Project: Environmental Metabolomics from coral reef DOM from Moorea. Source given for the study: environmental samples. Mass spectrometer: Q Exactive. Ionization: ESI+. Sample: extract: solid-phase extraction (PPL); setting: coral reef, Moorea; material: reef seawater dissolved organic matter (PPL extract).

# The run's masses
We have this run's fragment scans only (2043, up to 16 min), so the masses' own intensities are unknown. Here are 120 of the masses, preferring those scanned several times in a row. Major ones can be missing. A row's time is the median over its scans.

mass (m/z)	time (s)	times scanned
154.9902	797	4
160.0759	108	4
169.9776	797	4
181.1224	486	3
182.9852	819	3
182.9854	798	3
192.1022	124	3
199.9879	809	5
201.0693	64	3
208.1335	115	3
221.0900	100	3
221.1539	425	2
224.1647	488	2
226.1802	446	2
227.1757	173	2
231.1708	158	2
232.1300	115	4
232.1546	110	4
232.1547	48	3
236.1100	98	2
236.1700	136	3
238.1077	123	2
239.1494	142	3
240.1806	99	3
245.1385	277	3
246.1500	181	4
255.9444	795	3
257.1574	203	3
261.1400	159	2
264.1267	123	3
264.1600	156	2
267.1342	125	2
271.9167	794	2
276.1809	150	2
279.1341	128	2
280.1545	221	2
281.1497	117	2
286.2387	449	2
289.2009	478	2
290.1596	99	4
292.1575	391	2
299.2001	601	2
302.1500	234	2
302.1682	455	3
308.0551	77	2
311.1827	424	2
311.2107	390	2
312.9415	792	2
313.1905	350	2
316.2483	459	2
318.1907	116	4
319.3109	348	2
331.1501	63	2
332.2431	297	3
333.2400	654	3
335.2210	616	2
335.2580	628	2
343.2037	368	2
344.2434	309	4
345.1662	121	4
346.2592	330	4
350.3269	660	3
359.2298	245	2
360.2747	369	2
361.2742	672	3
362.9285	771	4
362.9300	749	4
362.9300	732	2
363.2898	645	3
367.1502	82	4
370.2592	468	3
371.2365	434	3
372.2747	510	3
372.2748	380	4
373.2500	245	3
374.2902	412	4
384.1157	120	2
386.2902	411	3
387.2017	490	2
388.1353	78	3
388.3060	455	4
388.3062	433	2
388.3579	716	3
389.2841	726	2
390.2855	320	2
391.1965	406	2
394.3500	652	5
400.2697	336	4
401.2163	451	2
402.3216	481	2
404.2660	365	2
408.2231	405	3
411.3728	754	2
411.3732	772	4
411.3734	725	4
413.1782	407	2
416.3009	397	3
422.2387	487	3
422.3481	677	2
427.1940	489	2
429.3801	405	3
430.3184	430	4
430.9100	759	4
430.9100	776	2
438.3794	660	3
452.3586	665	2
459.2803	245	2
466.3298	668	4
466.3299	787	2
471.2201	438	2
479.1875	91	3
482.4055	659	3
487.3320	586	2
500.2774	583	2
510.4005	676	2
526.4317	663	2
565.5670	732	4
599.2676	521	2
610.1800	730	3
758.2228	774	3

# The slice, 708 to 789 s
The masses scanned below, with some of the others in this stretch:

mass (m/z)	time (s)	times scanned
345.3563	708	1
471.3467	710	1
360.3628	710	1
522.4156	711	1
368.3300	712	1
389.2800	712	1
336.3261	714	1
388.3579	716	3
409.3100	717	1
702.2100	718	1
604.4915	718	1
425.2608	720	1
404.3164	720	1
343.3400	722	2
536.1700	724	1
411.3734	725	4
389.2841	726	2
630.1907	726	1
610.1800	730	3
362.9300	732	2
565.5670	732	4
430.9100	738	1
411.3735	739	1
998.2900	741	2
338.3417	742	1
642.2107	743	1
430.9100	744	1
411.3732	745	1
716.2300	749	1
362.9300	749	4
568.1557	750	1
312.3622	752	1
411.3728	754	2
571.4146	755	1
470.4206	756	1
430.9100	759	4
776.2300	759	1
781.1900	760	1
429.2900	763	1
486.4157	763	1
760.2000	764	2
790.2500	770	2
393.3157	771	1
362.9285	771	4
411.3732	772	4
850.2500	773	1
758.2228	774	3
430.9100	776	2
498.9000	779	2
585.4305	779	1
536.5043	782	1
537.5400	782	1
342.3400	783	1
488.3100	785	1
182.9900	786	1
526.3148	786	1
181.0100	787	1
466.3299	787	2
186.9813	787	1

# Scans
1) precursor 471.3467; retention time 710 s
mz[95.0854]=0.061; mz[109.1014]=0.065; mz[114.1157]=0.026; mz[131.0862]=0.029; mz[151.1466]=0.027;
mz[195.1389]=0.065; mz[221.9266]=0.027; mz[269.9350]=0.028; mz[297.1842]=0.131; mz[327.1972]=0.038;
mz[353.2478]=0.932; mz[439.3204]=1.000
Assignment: The ion is C30H47O4+.
Peak assignments: 95.0854 C7H11+ | 109.1014 C8H13+ | 195.1389 C12H19O2+ | 297.1842 C20H25O2+ | 353.2478 C24H33O2+ | 439.3204 C29H43O3+ (CH4O lost)

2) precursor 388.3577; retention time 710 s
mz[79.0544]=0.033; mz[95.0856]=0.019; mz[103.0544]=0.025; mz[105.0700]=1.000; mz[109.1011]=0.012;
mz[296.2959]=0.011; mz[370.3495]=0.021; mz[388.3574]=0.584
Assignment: The ion is C26H46NO+.
Peak assignments: 105.0700 C8H9+ | 388.3574 C26H46NO+ precursor

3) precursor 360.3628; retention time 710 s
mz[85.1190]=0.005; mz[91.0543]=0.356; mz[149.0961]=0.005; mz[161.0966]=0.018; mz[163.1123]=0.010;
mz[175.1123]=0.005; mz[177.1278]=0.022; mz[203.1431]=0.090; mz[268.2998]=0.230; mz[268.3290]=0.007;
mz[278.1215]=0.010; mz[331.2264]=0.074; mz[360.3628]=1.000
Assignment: Likely Cetalkonium, CCCCCCCCCCCCCCCC[N+](C)(C)Cc1ccccc1 or a close isomer (C25H46N, [M]+). Class: Benzene and substituted derivatives.
Structure candidates for C25H46N [M]+, most likely first: Cetalkonium, CCCCCCCCCCCCCCCC[N+](C)(C)Cc1ccccc1, p=0.39 | benzyl-ethyl-methyl-pentadecylazanium, CCCCCCCCCCCCCCC[N+](C)(CC)Cc1ccccc1, p=0.07 | not listed, p=0.54
Peak assignments: 91.0543 C7H7+ | 268.2998 C18H38N+ (C7H8 lost) | 360.3628 C25H46N+ precursor

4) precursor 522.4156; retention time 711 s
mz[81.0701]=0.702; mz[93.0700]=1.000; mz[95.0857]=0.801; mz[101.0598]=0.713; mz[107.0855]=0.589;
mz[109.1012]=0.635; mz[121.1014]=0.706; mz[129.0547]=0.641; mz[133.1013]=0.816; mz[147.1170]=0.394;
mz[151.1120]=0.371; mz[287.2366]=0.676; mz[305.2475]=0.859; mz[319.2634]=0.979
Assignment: Tentative composition C31H56NO5+.
Peak assignments: 81.0701 C6H9+ | 93.0700 C7H9+ | 95.0857 C7H11+ | 101.0598 C5H9O2+ | 107.0855 C8H11+ | 109.1012 C8H13+ | 121.1014 C9H13+ | 129.0547 C6H9O3+ | 133.1013 C10H13+ | 147.1170 C11H15+ | 151.1120 C10H15O+ | 287.2366 C20H31O+ | 305.2475 C20H33O2+ | 319.2634 C21H35O2+

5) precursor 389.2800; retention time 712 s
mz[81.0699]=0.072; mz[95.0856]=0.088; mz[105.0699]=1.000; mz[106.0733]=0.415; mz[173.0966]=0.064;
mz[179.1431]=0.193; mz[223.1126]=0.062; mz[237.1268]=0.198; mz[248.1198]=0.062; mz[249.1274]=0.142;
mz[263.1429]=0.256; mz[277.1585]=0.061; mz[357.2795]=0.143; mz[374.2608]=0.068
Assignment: Small ions: 105.0699 C8H9+, 95.0856 C7H11+, 81.0699 C6H9+. Formula candidates: C23H37N2O3+ 0.19. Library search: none.

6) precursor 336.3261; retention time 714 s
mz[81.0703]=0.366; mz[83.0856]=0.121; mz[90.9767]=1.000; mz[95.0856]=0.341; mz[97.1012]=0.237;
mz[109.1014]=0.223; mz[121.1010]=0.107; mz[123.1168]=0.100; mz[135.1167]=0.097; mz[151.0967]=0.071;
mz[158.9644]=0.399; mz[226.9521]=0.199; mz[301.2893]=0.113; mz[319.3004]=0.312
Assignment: The ion is C22H42NO+.
Peak assignments: 81.0703 C6H9+ | 83.0856 C6H11+ | 95.0856 C7H11+ | 97.1012 C7H13+ | 109.1014 C8H13+ | 121.1010 C9H13+ | 123.1168 C9H15+ | 135.1167 C10H15+ | 301.2893 C22H37+ (H2O + NH3 lost) | 319.3004 C22H39O+ (NH3 lost)

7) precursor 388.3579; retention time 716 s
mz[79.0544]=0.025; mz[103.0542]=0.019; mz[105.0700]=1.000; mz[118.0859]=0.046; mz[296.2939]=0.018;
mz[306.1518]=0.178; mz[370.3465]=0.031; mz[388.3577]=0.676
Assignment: Tentative composition C26H46NO+.
Peak assignments: 105.0700 C8H9+ | 388.3577 C26H46NO+ precursor

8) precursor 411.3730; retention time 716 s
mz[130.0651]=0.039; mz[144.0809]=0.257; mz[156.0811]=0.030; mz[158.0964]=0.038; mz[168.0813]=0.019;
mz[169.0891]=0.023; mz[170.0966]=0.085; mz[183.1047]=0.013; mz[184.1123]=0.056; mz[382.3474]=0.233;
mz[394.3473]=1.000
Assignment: C28H47N2+; most likely C28H46N2 as [M+H]+. No structure assigned. Class: Indoles and derivatives.
Structure candidates for C28H46N2 [M+H]+, most likely first: 1-heptadecyl-2,3,4,9-tetrahydro-1H-pyrido[3,4-b]indole, CCCCCCCCCCCCCCCCCC1NCCc2c1[nH]c1ccccc21, p=0.45 | CCCCCCCCCCCCCCCCC1(C)NCCc2c1[nH]c1ccccc21 (in silico), p=0.03 | not listed, p=0.52
Peak assignments: 144.0809 C10H10N+ | 170.0966 C12H12N+ | 184.1123 C13H14N+ | 382.3474 C27H44N+ (CH3N lost) | 394.3473 C28H44N+ (NH3 lost)

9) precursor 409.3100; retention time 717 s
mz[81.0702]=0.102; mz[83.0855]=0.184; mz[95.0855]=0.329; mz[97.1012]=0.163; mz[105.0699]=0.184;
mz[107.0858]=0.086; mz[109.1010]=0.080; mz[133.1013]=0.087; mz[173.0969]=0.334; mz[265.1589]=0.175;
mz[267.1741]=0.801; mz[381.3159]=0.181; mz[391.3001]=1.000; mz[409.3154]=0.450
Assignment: Tentative composition C28H41O2+. Another ion of the same compound would help confirm this.
Peak assignments: 81.0702 C6H9+ | 83.0855 C6H11+ | 95.0855 C7H11+ | 97.1012 C7H13+ | 105.0699 C8H9+ | 107.0858 C8H11+ | 109.1010 C8H13+ | 133.1013 C10H13+ | 173.0969 C12H13O+ | 265.1589 C19H21O+ | 267.1741 C19H23O+ | 381.3159 C27H41O+ (CO lost) | 391.3001 C28H39O+ (H2O lost)

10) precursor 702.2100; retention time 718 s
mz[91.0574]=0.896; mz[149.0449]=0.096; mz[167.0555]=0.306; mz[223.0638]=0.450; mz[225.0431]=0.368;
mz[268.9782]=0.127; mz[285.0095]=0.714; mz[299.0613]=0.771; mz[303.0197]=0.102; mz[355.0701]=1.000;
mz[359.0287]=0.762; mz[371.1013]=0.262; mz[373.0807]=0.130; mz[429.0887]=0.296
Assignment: Likely siloxane background ion.

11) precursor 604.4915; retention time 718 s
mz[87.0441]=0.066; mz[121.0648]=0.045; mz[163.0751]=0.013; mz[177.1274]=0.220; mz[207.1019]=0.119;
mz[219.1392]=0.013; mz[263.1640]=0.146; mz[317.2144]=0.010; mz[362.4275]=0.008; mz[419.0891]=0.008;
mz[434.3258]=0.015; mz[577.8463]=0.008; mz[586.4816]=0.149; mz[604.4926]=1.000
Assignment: Tentative composition C35H67NNaO5+. Another ion of the same compound would help confirm this.
Peak assignments: 87.0441 C4H7O2+ | 121.0648 C8H9O+ | 163.0751 C10H11O2+ | 177.1274 C12H17O+ | 207.1019 C12H15O3+ | 219.1392 C14H19O2+ | 263.1640 C16H23O3+ | 434.3258 C24H45NNaO4+ | 586.4816 C35H65NNaO4+ (H2O lost) | 604.4926 C35H67NNaO5+ precursor

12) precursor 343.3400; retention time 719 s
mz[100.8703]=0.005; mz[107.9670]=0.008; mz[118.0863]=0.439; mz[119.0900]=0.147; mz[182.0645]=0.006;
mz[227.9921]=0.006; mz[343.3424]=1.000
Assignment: The ion is C21H44NO2+. The selected precursor is its M+1 isotope peak.

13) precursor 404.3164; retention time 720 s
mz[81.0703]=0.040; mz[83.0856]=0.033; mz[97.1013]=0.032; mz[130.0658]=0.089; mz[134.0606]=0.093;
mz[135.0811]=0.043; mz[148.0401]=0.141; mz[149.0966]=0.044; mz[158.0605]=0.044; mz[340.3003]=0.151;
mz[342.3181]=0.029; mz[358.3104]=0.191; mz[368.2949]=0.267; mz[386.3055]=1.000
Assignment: C25H42NO3+; most likely C25H41NO3 as [M+H]+. No structure assigned.
Structure candidates for C25H41NO3 [M+H]+, most likely first: 2-amino-3-octadecanoylbenzoic acid, CCCCCCCCCCCCCCCCCC(=O)c1cccc(C(=O)O)c1N, p=0.28 | CCCCCCCCC=CCCCCCCCCNc1c(O)cccc1C(=O)O, p=0.04 | not listed, p=0.68
Peak assignments: 81.0703 C6H9+ | 130.0658 C9H8N+ | 134.0606 C8H8NO+ | 135.0811 C9H11O+ | 148.0401 C8H6NO2+ | 149.0966 C10H13O+ | 158.0605 C10H8NO+ | 340.3003 C24H38N+ (CH2O2 + H2O lost) | 358.3104 C24H40NO+ (CH2O2 lost) | 368.2949 C25H38NO+ (2 H2O lost) | 386.3055 C25H40NO2+ (H2O lost)

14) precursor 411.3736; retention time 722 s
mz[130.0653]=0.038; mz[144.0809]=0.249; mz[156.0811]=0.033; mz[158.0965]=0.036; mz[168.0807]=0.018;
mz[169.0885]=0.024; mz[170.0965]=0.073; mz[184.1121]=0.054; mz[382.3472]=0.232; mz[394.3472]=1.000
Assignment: C28H47N2+; most likely C28H46N2 as [M+H]+. No structure assigned. Class: Indoles and derivatives.
Structure candidates for C28H46N2 [M+H]+, most likely first: 1-heptadecyl-2,3,4,9-tetrahydro-1H-pyrido[3,4-b]indole, CCCCCCCCCCCCCCCCCC1NCCc2c1[nH]c1ccccc21, p=0.45 | CCCCCCCCCCCCCCCCC1(C)NCCc2c1[nH]c1ccccc21 (in silico), p=0.03 | not listed, p=0.52
Peak assignments: 144.0809 C10H10N+ | 170.0965 C12H12N+ | 184.1121 C13H14N+ | 382.3472 C27H44N+ (CH3N lost) | 394.3472 C28H44N+ (NH3 lost)

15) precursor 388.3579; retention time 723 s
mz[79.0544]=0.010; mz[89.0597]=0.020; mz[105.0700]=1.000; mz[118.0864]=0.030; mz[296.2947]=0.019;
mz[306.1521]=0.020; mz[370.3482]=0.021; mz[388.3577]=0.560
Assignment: Tentative composition C26H46NO+.
Peak assignments: 105.0700 C8H9+ | 388.3577 C26H46NO+ precursor

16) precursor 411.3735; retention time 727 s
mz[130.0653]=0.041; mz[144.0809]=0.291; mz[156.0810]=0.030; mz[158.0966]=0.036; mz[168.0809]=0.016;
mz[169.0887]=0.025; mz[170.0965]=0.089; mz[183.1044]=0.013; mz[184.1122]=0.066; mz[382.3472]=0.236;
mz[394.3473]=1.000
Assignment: C28H47N2+; most likely C28H46N2 as [M+H]+. No structure assigned. Class: Indoles and derivatives.
Structure candidates for C28H46N2 [M+H]+, most likely first: 1-heptadecyl-2,3,4,9-tetrahydro-1H-pyrido[3,4-b]indole, CCCCCCCCCCCCCCCCCC1NCCc2c1[nH]c1ccccc21, p=0.45 | CCCCCCCCCCCCCCCCC1(C)NCCc2c1[nH]c1ccccc21 (in silico), p=0.03 | not listed, p=0.52
Peak assignments: 130.0653 C9H8N+ | 144.0809 C10H10N+ | 170.0965 C12H12N+ | 184.1122 C13H14N+ | 382.3472 C27H44N+ (CH3N lost) | 394.3473 C28H44N+ (NH3 lost)

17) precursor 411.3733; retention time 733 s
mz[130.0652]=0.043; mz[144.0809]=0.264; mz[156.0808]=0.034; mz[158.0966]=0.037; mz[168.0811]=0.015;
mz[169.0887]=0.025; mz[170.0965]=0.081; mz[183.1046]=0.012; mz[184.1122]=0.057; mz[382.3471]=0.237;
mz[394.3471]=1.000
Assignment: C28H47N2+; most likely C28H46N2 as [M+H]+. No structure assigned. Class: Indoles and derivatives.
Structure candidates for C28H46N2 [M+H]+, most likely first: 1-heptadecyl-2,3,4,9-tetrahydro-1H-pyrido[3,4-b]indole, CCCCCCCCCCCCCCCCCC1NCCc2c1[nH]c1ccccc21, p=0.45 | CCCCCCCCCCCCCCCCC1(C)NCCc2c1[nH]c1ccccc21 (in silico), p=0.03 | not listed, p=0.52
Peak assignments: 130.0652 C9H8N+ | 144.0809 C10H10N+ | 170.0965 C12H12N+ | 184.1122 C13H14N+ | 382.3471 C27H44N+ (CH3N lost) | 394.3471 C28H44N+ (NH3 lost)

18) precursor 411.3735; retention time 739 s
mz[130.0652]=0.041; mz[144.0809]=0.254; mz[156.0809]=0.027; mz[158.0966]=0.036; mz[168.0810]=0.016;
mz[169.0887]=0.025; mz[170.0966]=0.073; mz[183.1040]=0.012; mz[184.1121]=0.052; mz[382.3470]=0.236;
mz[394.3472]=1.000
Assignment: C28H47N2+; most likely C28H46N2 as [M+H]+. No structure assigned. Class: Indoles and derivatives.
Structure candidates for C28H46N2 [M+H]+, most likely first: 1-heptadecyl-2,3,4,9-tetrahydro-1H-pyrido[3,4-b]indole, CCCCCCCCCCCCCCCCCC1NCCc2c1[nH]c1ccccc21, p=0.45 | CCCCCCCCCCCCCCCCC1(C)NCCc2c1[nH]c1ccccc21 (in silico), p=0.03 | not listed, p=0.52
Peak assignments: 130.0652 C9H8N+ | 144.0809 C10H10N+ | 170.0966 C12H12N+ | 184.1121 C13H14N+ | 382.3470 C27H44N+ (CH3N lost) | 394.3472 C28H44N+ (NH3 lost)

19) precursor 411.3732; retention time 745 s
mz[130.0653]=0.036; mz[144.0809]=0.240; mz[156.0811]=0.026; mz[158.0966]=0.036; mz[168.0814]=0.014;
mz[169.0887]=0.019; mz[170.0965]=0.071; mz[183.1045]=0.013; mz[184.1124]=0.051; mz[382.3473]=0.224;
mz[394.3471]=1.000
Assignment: C28H47N2+; most likely C28H46N2 as [M+H]+. No structure assigned. Class: Indoles and derivatives.
Structure candidates for C28H46N2 [M+H]+, most likely first: 1-heptadecyl-2,3,4,9-tetrahydro-1H-pyrido[3,4-b]indole, CCCCCCCCCCCCCCCCCC1NCCc2c1[nH]c1ccccc21, p=0.45 | CCCCCCCCCCCCCCCCC1(C)NCCc2c1[nH]c1ccccc21 (in silico), p=0.03 | not listed, p=0.52
Peak assignments: 144.0809 C10H10N+ | 170.0965 C12H12N+ | 184.1124 C13H14N+ | 382.3473 C27H44N+ (CH3N lost) | 394.3471 C28H44N+ (NH3 lost)

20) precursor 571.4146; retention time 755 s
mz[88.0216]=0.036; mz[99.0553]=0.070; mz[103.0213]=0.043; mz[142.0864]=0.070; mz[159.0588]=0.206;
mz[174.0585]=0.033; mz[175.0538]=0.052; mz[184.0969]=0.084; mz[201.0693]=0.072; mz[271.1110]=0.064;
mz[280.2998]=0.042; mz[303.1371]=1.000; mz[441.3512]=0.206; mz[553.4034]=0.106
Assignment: C31H59N2O5S+; most likely C31H58N2O5S as [M+H]+. No structure assigned.
Peak assignments: 99.0553 C4H7N2O+ | 103.0213 C4H7OS+ | 142.0864 C7H12NO2+ | 159.0588 C6H11N2OS+ | 184.0969 C9H14NO3+ | 280.2998 C19H38N+ | 441.3512 C25H49N2O2S+ | 553.4034 C31H57N2O4S+ (H2O lost)

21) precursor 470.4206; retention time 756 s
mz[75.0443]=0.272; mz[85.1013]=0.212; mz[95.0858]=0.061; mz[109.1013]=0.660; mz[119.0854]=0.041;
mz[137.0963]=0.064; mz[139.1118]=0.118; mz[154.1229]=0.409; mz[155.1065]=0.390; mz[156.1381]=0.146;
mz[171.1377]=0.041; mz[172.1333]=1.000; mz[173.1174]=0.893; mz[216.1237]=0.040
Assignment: The ion is C28H56NO4+.
Peak assignments: 75.0443 C3H7O2+ | 85.1013 C6H13+ | 95.0858 C7H11+ | 109.1013 C8H13+ | 119.0854 C9H11+ | 137.0963 C9H13O+ | 139.1118 C9H15O+ | 154.1229 C9H16NO+ | 155.1065 C9H15O2+ | 156.1381 C9H18NO+ | 171.1377 C10H19O2+ | 172.1333 C9H18NO2+ | 173.1174 C9H17O3+ | 216.1237 C10H18NO4+

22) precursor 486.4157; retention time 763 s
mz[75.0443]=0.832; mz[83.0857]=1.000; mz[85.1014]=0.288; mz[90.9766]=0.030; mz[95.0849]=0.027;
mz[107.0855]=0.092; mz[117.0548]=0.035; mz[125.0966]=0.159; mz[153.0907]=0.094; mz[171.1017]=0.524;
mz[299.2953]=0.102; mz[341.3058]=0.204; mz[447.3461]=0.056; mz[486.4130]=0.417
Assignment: The ion is C28H56NO5+.
Peak assignments: 75.0443 C3H7O2+ | 83.0857 C6H11+ | 85.1014 C6H13+ | 107.0855 C8H11+ | 125.0966 C8H13O+ | 153.0907 C9H13O2+ | 171.1017 C9H15O3+ | 299.2953 C19H39O2+ | 341.3058 C21H41O3+ | 486.4130 C28H56NO5+ precursor

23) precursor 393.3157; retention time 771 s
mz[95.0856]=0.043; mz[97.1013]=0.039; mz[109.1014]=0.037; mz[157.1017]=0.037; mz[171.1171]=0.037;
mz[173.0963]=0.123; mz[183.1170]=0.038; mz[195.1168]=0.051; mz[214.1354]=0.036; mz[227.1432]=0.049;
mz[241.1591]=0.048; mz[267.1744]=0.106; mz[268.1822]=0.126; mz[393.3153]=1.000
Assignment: Tentative composition C28H41O+.
Peak assignments: 95.0856 C7H11+ | 97.1013 C7H13+ | 109.1014 C8H13+ | 157.1017 C12H13+ | 171.1171 C13H15+ | 173.0963 C12H13O+ | 183.1170 C14H15+ | 195.1168 C15H15+ | 214.1354 C15H18O+• | 227.1432 C16H19O+ | 241.1591 C17H21O+ | 267.1744 C19H23O+ | 268.1822 C19H24O+• | 393.3153 C28H41O+ precursor

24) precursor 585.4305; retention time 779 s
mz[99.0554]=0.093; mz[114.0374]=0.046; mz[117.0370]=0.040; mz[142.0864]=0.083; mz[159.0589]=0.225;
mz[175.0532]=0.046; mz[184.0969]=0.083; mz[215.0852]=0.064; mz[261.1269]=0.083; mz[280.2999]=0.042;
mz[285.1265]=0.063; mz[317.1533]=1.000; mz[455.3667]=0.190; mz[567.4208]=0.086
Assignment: Small ions: 142.0864 C7H12NO2+, 99.0554 C4H7N2O+. Formula candidates: C32H61N2O5S+ 0.40. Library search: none.

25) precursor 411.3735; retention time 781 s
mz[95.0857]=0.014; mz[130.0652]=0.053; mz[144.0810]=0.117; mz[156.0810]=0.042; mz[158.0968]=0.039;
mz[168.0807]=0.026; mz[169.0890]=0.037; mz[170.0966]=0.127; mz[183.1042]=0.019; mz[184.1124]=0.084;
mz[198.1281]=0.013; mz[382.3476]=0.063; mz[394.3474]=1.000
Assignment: C28H47N2+; most likely C28H46N2 as [M+H]+. No structure assigned. Class: Indoles and derivatives.
Structure candidates for C28H46N2 [M+H]+, most likely first: 1-heptadecyl-2,3,4,9-tetrahydro-1H-pyrido[3,4-b]indole, CCCCCCCCCCCCCCCCCC1NCCc2c1[nH]c1ccccc21, p=0.45 | CCCCCCCCCCCCCCCCC1(C)NCCc2c1[nH]c1ccccc21 (in silico), p=0.03 | not listed, p=0.52
Peak assignments: 130.0652 C9H8N+ | 144.0810 C10H10N+ | 156.0810 C11H10N+ | 170.0966 C12H12N+ | 184.1124 C13H14N+ | 382.3476 C27H44N+ (CH3N lost) | 394.3474 C28H44N+ (NH3 lost)

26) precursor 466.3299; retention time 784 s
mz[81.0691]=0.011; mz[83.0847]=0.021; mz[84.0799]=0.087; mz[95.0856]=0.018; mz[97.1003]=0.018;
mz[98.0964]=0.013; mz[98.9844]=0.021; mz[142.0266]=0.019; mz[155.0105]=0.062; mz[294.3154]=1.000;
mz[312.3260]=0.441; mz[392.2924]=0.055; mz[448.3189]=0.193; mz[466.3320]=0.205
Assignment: C23H49NO6P+; most likely C23H48NO6P as [M+H]+. No structure assigned. Class: Glycerophospholipids.
Peak assignments: 84.0799 C5H10N+ | 155.0105 C3H8O5P+ | 294.3154 C20H40N+ | 312.3260 C20H42NO+ | 392.2924 C20H43NO4P+ (C3H6O2 lost) | 448.3189 C23H47NO5P+ (H2O lost) | 466.3320 C23H49NO6P+ precursor

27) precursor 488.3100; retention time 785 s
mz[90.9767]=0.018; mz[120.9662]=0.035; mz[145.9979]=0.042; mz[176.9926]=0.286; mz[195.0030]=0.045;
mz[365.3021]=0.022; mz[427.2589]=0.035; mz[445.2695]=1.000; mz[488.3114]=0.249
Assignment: Comes out with scan 26, and together they fit one molecule, C23H48NO6P, as [M+H]+ there and [M+Na]+ here. Likely the lipid LPE O-18:1 (C23H48NO6P, [M+Na]+).
Peak assignments: 145.9979 C2H6NNaO3P+ | 176.9926 C3H7NaO5P+ | 195.0030 C3H9NaO6P+ | 445.2695 C21H43NaO6P+ (C2H5N lost) | 488.3114 C23H48NNaO6P+ precursor

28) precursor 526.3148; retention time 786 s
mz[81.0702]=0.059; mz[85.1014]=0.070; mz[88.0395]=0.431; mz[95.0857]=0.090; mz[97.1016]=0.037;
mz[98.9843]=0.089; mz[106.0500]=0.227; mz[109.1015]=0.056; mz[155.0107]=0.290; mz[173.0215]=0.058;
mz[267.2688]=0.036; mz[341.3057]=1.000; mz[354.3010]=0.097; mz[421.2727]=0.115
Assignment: Tentative: LPS 18:0 (C24H48NO9P, [M+H]+). Class: lysophosphatidylserine.
Peak assignments: 95.0857 C7H11+ | 97.1016 C7H13+ | 98.9843 H4O4P+ | 106.0500 C3H8NO3+ | 109.1015 C8H13+ | 155.0107 C3H8O5P+ | 173.0215 C3H10O6P+ | 267.2688 C18H35O+ | 341.3057 C21H41O3+ | 354.3010 C21H40NO3+ | 421.2727 C21H42O6P+

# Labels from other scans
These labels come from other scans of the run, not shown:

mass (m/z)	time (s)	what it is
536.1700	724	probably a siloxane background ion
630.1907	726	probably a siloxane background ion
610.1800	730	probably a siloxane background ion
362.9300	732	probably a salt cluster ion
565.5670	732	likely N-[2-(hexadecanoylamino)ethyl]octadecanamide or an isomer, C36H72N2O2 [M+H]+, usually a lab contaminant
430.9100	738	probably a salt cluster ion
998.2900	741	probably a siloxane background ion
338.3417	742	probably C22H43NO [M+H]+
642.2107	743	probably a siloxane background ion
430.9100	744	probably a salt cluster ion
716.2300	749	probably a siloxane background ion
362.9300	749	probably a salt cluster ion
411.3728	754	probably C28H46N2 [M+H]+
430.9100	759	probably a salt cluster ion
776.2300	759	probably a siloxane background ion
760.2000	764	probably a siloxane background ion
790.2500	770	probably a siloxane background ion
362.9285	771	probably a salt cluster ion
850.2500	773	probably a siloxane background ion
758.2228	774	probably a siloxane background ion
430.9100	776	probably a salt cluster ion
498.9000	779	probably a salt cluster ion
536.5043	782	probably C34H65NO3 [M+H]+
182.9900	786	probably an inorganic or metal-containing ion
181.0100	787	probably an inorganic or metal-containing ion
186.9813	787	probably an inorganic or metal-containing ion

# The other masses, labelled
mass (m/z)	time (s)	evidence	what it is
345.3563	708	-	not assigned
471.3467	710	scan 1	C30H47O4+
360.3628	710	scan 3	likely Cetalkonium or an isomer, C25H46N [M]+, usually a lab contaminant
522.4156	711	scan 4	tentatively C31H56NO5+
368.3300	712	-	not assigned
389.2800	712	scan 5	not assigned
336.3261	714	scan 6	C22H42NO+
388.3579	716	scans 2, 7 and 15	C26H46NO+
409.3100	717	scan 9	tentatively C28H41O2+
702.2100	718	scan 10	probably a siloxane background ion
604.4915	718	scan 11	tentatively C35H67NNaO5+
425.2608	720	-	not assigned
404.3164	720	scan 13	probably C25H41NO3 [M+H]+
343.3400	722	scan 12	perhaps an isotope peak of C21H44NO2+
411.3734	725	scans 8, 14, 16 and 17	probably C28H46N2 [M+H]+
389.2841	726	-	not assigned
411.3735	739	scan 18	probably C28H46N2 [M+H]+
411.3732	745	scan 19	probably C28H46N2 [M+H]+
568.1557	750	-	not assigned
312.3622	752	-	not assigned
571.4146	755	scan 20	probably C31H58N2O5S [M+H]+
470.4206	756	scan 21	C28H56NO4+
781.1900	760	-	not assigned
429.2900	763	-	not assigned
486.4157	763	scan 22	C28H56NO5+
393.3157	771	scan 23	tentatively C28H41O+
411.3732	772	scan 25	probably C28H46N2 [M+H]+
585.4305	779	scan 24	not assigned
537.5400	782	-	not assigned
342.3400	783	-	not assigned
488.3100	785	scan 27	likely LPE O-18:1, C23H48NO6P [M+Na]+
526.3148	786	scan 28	tentatively LPS 18:0 or an isomer, C24H48NO9P [M+H]+
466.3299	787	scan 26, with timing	probably [M+H]+ of the molecule that gives 488.3100 (likely LPE O-18:1)

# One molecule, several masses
- At 785 s, 2 masses probably come from one molecule, likely LPE O-18:1 (C23H48NO6P): 488.3100 [M+Na]+ and 466.3299 [M+H]+.